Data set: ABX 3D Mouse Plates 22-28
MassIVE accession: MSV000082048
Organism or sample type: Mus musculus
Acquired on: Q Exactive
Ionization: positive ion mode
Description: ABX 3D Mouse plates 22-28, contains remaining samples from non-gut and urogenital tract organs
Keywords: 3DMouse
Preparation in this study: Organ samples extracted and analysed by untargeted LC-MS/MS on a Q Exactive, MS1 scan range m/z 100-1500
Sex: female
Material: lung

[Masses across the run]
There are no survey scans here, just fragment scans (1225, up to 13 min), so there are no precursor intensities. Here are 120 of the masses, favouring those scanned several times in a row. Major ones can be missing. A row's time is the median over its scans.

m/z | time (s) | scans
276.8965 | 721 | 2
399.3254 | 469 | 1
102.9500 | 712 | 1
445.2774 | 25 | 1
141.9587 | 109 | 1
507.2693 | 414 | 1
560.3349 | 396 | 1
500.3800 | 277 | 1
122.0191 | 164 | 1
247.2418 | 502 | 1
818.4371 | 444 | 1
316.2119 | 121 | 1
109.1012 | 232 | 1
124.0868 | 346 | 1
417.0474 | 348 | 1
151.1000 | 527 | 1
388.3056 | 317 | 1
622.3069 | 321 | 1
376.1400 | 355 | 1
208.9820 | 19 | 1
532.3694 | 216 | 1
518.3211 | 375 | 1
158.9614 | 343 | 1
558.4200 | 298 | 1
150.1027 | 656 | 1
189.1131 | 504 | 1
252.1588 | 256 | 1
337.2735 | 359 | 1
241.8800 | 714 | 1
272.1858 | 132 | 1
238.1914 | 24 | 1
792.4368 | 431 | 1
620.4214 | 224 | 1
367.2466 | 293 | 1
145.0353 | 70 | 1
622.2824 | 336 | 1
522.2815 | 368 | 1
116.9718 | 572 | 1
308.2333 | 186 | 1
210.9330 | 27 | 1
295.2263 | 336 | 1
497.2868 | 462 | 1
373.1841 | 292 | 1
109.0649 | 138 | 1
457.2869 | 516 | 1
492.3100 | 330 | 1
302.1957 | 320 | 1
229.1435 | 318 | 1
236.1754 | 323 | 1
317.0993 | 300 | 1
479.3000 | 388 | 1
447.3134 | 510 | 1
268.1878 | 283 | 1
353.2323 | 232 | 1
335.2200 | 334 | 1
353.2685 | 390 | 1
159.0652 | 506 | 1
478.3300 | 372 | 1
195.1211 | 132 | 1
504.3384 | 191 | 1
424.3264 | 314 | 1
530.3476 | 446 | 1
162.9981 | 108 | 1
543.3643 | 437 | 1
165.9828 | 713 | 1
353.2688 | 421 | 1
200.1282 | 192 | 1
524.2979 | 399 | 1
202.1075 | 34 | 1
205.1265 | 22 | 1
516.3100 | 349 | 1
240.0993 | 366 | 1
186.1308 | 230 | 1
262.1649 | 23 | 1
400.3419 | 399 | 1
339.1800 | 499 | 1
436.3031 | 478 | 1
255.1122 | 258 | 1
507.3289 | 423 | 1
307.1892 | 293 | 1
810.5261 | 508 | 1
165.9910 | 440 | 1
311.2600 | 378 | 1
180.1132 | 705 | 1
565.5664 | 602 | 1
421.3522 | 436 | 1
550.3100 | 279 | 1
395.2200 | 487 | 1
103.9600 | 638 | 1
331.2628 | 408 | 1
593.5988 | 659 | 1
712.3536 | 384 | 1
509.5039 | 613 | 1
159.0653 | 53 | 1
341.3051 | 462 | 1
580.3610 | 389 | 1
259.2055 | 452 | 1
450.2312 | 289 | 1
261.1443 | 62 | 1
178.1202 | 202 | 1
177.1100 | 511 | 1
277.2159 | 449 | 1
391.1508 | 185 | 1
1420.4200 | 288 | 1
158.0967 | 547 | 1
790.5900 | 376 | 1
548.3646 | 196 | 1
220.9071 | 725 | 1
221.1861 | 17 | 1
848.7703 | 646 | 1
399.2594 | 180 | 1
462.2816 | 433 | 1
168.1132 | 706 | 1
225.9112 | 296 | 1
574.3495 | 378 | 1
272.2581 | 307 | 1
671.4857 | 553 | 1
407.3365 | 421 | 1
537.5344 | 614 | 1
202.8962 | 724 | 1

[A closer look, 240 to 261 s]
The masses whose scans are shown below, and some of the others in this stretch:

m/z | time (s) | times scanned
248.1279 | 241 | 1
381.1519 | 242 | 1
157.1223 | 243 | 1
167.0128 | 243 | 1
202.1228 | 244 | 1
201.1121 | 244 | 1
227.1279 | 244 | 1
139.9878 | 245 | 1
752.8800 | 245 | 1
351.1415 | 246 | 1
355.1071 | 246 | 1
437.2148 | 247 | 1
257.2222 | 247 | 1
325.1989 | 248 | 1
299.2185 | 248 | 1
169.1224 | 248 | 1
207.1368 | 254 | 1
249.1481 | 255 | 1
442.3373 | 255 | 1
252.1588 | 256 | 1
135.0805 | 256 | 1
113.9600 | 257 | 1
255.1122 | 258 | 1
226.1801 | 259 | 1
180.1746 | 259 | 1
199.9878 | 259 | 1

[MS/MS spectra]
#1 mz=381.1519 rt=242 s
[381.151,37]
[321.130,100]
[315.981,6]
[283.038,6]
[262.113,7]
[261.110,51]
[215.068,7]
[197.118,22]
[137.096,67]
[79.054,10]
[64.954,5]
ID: C17H26NaO8+; most likely C17H26O8 as [M+Na]+. No structure assigned. Estimated probability 0.99. Likely class: Carboxylic acids and derivatives.
Structure candidates for C17H26O8 [M+Na]+, most likely first:
- CCC(=O)C(OC(C)=O)C1OC(C)C(C)C(OC(C)=O)C1OC(C)=O, p=0.07
- CCC1CC(COC(C)=O)C(OC(C)=O)C(OC(C)=O)C1OC(C)=O, p=0.06
- none of these, p=0.87
Assigned peaks:
- 381.151: C17H26NaO8+ (precursor)
- 321.130: C15H22NaO6+
- 261.110: C13H18NaO4+
- 215.068: C11H12NaO3+
- 197.118: C11H17O3+
- 137.096: C9H13O+
- 79.054: C6H7+

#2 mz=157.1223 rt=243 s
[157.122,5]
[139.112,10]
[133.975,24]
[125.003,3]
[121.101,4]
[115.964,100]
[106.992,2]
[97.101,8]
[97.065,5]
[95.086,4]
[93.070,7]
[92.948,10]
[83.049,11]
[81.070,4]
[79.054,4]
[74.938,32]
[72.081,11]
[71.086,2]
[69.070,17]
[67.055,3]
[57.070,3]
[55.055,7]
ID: Ion formula C9H17O2+; adduct and structure open. A better scan would help confirm this. Some main peaks are unassigned, so the spectrum may be mixed.

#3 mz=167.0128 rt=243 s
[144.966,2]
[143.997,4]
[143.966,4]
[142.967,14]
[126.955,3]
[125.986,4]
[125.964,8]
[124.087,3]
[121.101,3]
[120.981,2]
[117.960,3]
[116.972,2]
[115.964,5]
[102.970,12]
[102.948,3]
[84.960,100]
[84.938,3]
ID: Likely inorganic or metal-containing ion. Estimated probability 0.80.

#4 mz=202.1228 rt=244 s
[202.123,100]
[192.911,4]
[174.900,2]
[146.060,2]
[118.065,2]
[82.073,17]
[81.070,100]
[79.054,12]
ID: Ion formula C13H16NO+; adduct and structure open. Estimated probability 0.97.
Assigned peaks:
- 202.123: C13H16NO+ (precursor)
- 81.070: C6H9+
- 79.054: C6H7+

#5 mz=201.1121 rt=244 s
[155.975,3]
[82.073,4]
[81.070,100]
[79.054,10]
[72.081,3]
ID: C10H17O4+; most likely C10H16O4 as [M+H]+. No structure assigned. Estimated probability 0.77.
Assigned peaks:
- 81.070: C6H9+
- 79.054: C6H7+

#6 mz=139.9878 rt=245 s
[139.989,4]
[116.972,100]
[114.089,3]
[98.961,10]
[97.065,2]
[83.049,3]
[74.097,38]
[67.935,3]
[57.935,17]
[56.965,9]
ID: Likely inorganic or metal-containing ion. Estimated probability 0.80.

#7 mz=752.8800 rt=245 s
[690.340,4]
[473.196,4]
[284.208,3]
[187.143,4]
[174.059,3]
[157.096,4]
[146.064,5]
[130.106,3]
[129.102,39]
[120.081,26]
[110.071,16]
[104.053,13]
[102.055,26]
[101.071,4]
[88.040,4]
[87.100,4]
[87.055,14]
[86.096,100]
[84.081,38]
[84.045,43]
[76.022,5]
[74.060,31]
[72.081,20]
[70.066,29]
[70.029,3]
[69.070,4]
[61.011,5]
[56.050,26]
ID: By mass alone: 129.102 C6H13N2O+, 120.081 C8H10N+, 110.071 C5H8N3+, 102.055 C4H8NO2+, 87.055 C3H7N2O+, 86.096 C5H12N+, 84.081 C5H10N+, 84.045 C4H6NO+, 74.060 C3H8NO+, 72.081 C4H10N+, 70.066 C4H8N+, 56.050 C3H6N+.

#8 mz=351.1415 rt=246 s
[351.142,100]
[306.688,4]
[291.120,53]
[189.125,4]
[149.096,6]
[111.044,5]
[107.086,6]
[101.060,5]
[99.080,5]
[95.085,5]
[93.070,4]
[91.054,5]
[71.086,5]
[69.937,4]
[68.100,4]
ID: Best ion formula, uncertain: C16H24NaO7+. Estimated probability 0.78.
Structure candidates for C16H24O7 [M+Na]+, most likely first:
- CC(=O)OC(C)CC(CC1CC2CC(CC(=O)O2)O1)OC(C)=O, p=0.10
- none of these, p=0.90
Assigned peaks:
- 351.142: C16H24NaO7+ (precursor)
- 291.120: C14H20NaO5+
- 189.125: C11H18NaO+
- 149.096: C10H13O+
- 111.044: C6H7O2+
- 107.086: C8H11+
- 101.060: C5H9O2+
- 99.080: C6H11O+
- 95.085: C7H11+
- 93.070: C7H9+
- 91.054: C7H7+
- 71.086: C5H11+

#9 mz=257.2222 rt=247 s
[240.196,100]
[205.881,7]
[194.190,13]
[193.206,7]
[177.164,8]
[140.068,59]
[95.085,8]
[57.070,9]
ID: Best ion formula, uncertain: C14H29N2O2+. Estimated probability 0.78.
Assigned peaks:
- 240.196: C14H26NO2+
- 194.190: C13H24N+
- 177.164: C13H21+
- 95.085: C7H11+
- 57.070: C4H9+

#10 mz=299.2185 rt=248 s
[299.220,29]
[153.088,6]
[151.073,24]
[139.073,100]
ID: C13H27N6O2+; most likely C13H26N6O2 as [M+H]+. No structure assigned. Estimated probability 0.98. Likely class: Triazines.
Structure candidates for C13H26N6O2 [M+H]+, most likely first:
- 2-N,4-N-bis(butoxymethyl)-1,3,5-triazine-2,4,6-triamine, CCCCOCNc1nc(N)nc(NCOCCCC)n1, p=0.42
- 2-N,2-N-bis(butoxymethyl)-1,3,5-triazine-2,4,6-triamine, CCCCOCN(COCCCC)c1nc(N)nc(N)n1, p=0.22
- none of these, p=0.36

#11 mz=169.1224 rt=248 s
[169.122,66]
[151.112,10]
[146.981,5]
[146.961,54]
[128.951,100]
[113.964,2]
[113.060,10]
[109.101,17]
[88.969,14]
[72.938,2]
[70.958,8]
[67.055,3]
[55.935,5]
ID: Best ion formula, uncertain: C10H17O2+. Another ion of the same compound would help confirm this. Some main peaks are unassigned, so the spectrum may be mixed.

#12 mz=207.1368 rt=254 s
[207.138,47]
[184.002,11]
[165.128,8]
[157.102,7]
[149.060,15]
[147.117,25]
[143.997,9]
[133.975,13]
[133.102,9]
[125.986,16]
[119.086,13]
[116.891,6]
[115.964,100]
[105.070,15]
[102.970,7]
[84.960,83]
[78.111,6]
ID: Best ion formula, uncertain: C13H19O2+. A better scan would help confirm this. Some main peaks are unassigned, so the spectrum may be mixed.

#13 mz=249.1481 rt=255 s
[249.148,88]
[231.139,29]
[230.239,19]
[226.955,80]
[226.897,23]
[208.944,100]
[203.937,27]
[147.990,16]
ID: Ion formula C15H21O3+; adduct and structure open. A better scan would help confirm this.

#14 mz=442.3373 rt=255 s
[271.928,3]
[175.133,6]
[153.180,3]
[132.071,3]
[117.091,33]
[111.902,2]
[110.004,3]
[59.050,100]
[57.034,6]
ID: Likely PPG (7), CC(O)COC(C)COC(C)COC(C)COC(C)COC(C)COC(C)CO (C21H44O8, [M+NH4]+). Estimated probability 0.84. Likely class: Organooxygen compounds.
Structure candidates for C21H44O8 [M+NH4]+, most likely first:
- PPG (7), CC(O)COC(C)COC(C)COC(C)COC(C)COC(C)COC(C)CO, p=0.84
- CC(O)COCC(C)OCC(C)OCC(C)OCC(C)OCC(C)OCC(C)O, p=0.03
- none of these, p=0.13
Assigned peaks:
- 175.133: C9H19O3+
- 117.091: C6H13O2+
- 59.050: C3H7O+
- 57.034: C3H5O+

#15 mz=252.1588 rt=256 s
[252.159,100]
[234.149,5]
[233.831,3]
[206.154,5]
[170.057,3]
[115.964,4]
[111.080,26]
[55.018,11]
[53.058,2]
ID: Ion formula C14H22NO3+; adduct and structure open. Estimated probability 0.99.
Assigned peaks:
- 252.159: C14H22NO3+ (precursor)
- 234.149: C14H20NO2+
- 206.154: C13H20NO+
- 111.080: C7H11O+
- 55.018: C3H3O+

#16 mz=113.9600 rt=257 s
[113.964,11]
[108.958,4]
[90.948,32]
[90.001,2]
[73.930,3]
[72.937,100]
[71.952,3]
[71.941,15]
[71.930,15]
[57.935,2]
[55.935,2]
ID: Likely inorganic or metal-containing ion. Estimated probability 0.80.

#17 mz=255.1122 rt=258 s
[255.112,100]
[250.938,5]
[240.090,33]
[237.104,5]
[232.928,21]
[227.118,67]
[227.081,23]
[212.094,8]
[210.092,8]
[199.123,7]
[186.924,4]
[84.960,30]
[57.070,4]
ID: C15H15N2O2+; most likely C15H14N2O2 as [M+H]+. No structure assigned. Estimated probability 0.81.
Assigned peaks:
- 255.112: C15H15N2O2+ (precursor)
- 240.090: C14H12N2O2+•
- 227.118: C14H15N2O+
- 227.081: C13H11N2O2+
- 212.094: C13H12N2O+•
- 199.123: C13H15N2+
- 57.070: C4H9+

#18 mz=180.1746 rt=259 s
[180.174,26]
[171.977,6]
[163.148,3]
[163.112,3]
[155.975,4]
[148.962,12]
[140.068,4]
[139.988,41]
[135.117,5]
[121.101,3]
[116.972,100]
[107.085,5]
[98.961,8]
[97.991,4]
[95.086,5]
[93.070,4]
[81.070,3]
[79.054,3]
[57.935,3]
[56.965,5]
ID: Ion formula C12H22N+; adduct and structure open. A better scan would help confirm this. Some main peaks are unassigned, so the spectrum may be mixed.

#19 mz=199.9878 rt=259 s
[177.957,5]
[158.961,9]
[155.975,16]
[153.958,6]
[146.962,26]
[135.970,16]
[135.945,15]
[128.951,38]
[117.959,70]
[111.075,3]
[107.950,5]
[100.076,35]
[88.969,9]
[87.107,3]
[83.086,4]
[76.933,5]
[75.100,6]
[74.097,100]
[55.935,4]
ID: Likely inorganic or metal-containing ion. Estimated probability 0.80.

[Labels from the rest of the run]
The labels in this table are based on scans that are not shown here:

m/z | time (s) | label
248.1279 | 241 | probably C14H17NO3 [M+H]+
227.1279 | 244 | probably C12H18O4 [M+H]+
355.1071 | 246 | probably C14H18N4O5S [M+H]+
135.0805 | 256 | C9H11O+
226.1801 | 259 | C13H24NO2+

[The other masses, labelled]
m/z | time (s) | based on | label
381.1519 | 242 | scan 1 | probably C17H26O8 [M+Na]+
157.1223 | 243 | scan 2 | probably C9H17O2+ (the spectrum may be mixed)
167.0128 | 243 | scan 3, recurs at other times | probably an inorganic or metal-containing ion (perhaps background, or a peak's tail)
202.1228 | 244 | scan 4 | C13H16NO+
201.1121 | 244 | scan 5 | probably C10H16O4 [M+H]+
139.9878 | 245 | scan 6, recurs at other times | probably an inorganic or metal-containing ion (perhaps background, or a peak's tail)
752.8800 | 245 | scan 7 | no label
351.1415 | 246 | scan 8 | tentatively C16H24NaO7+
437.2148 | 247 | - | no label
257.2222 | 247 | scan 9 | tentatively C14H29N2O2+
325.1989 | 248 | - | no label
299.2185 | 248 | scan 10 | probably C13H26N6O2 [M+H]+
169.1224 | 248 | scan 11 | tentatively C10H17O2+ (the spectrum may be mixed)
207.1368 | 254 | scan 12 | tentatively C13H19O2+ (the spectrum may be mixed)
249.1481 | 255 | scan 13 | probably C15H21O3+
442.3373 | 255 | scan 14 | likely PPG (7), C21H44O8 [M+NH4]+, usually a lab contaminant
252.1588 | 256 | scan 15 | C14H22NO3+
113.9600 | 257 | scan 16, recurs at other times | probably an inorganic or metal-containing ion (perhaps background, or a peak's tail)
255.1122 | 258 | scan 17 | probably C15H14N2O2 [M+H]+
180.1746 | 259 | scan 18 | probably C12H22N+ (the spectrum may be mixed)
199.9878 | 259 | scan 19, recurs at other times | probably an inorganic or metal-containing ion (perhaps background, or a peak's tail)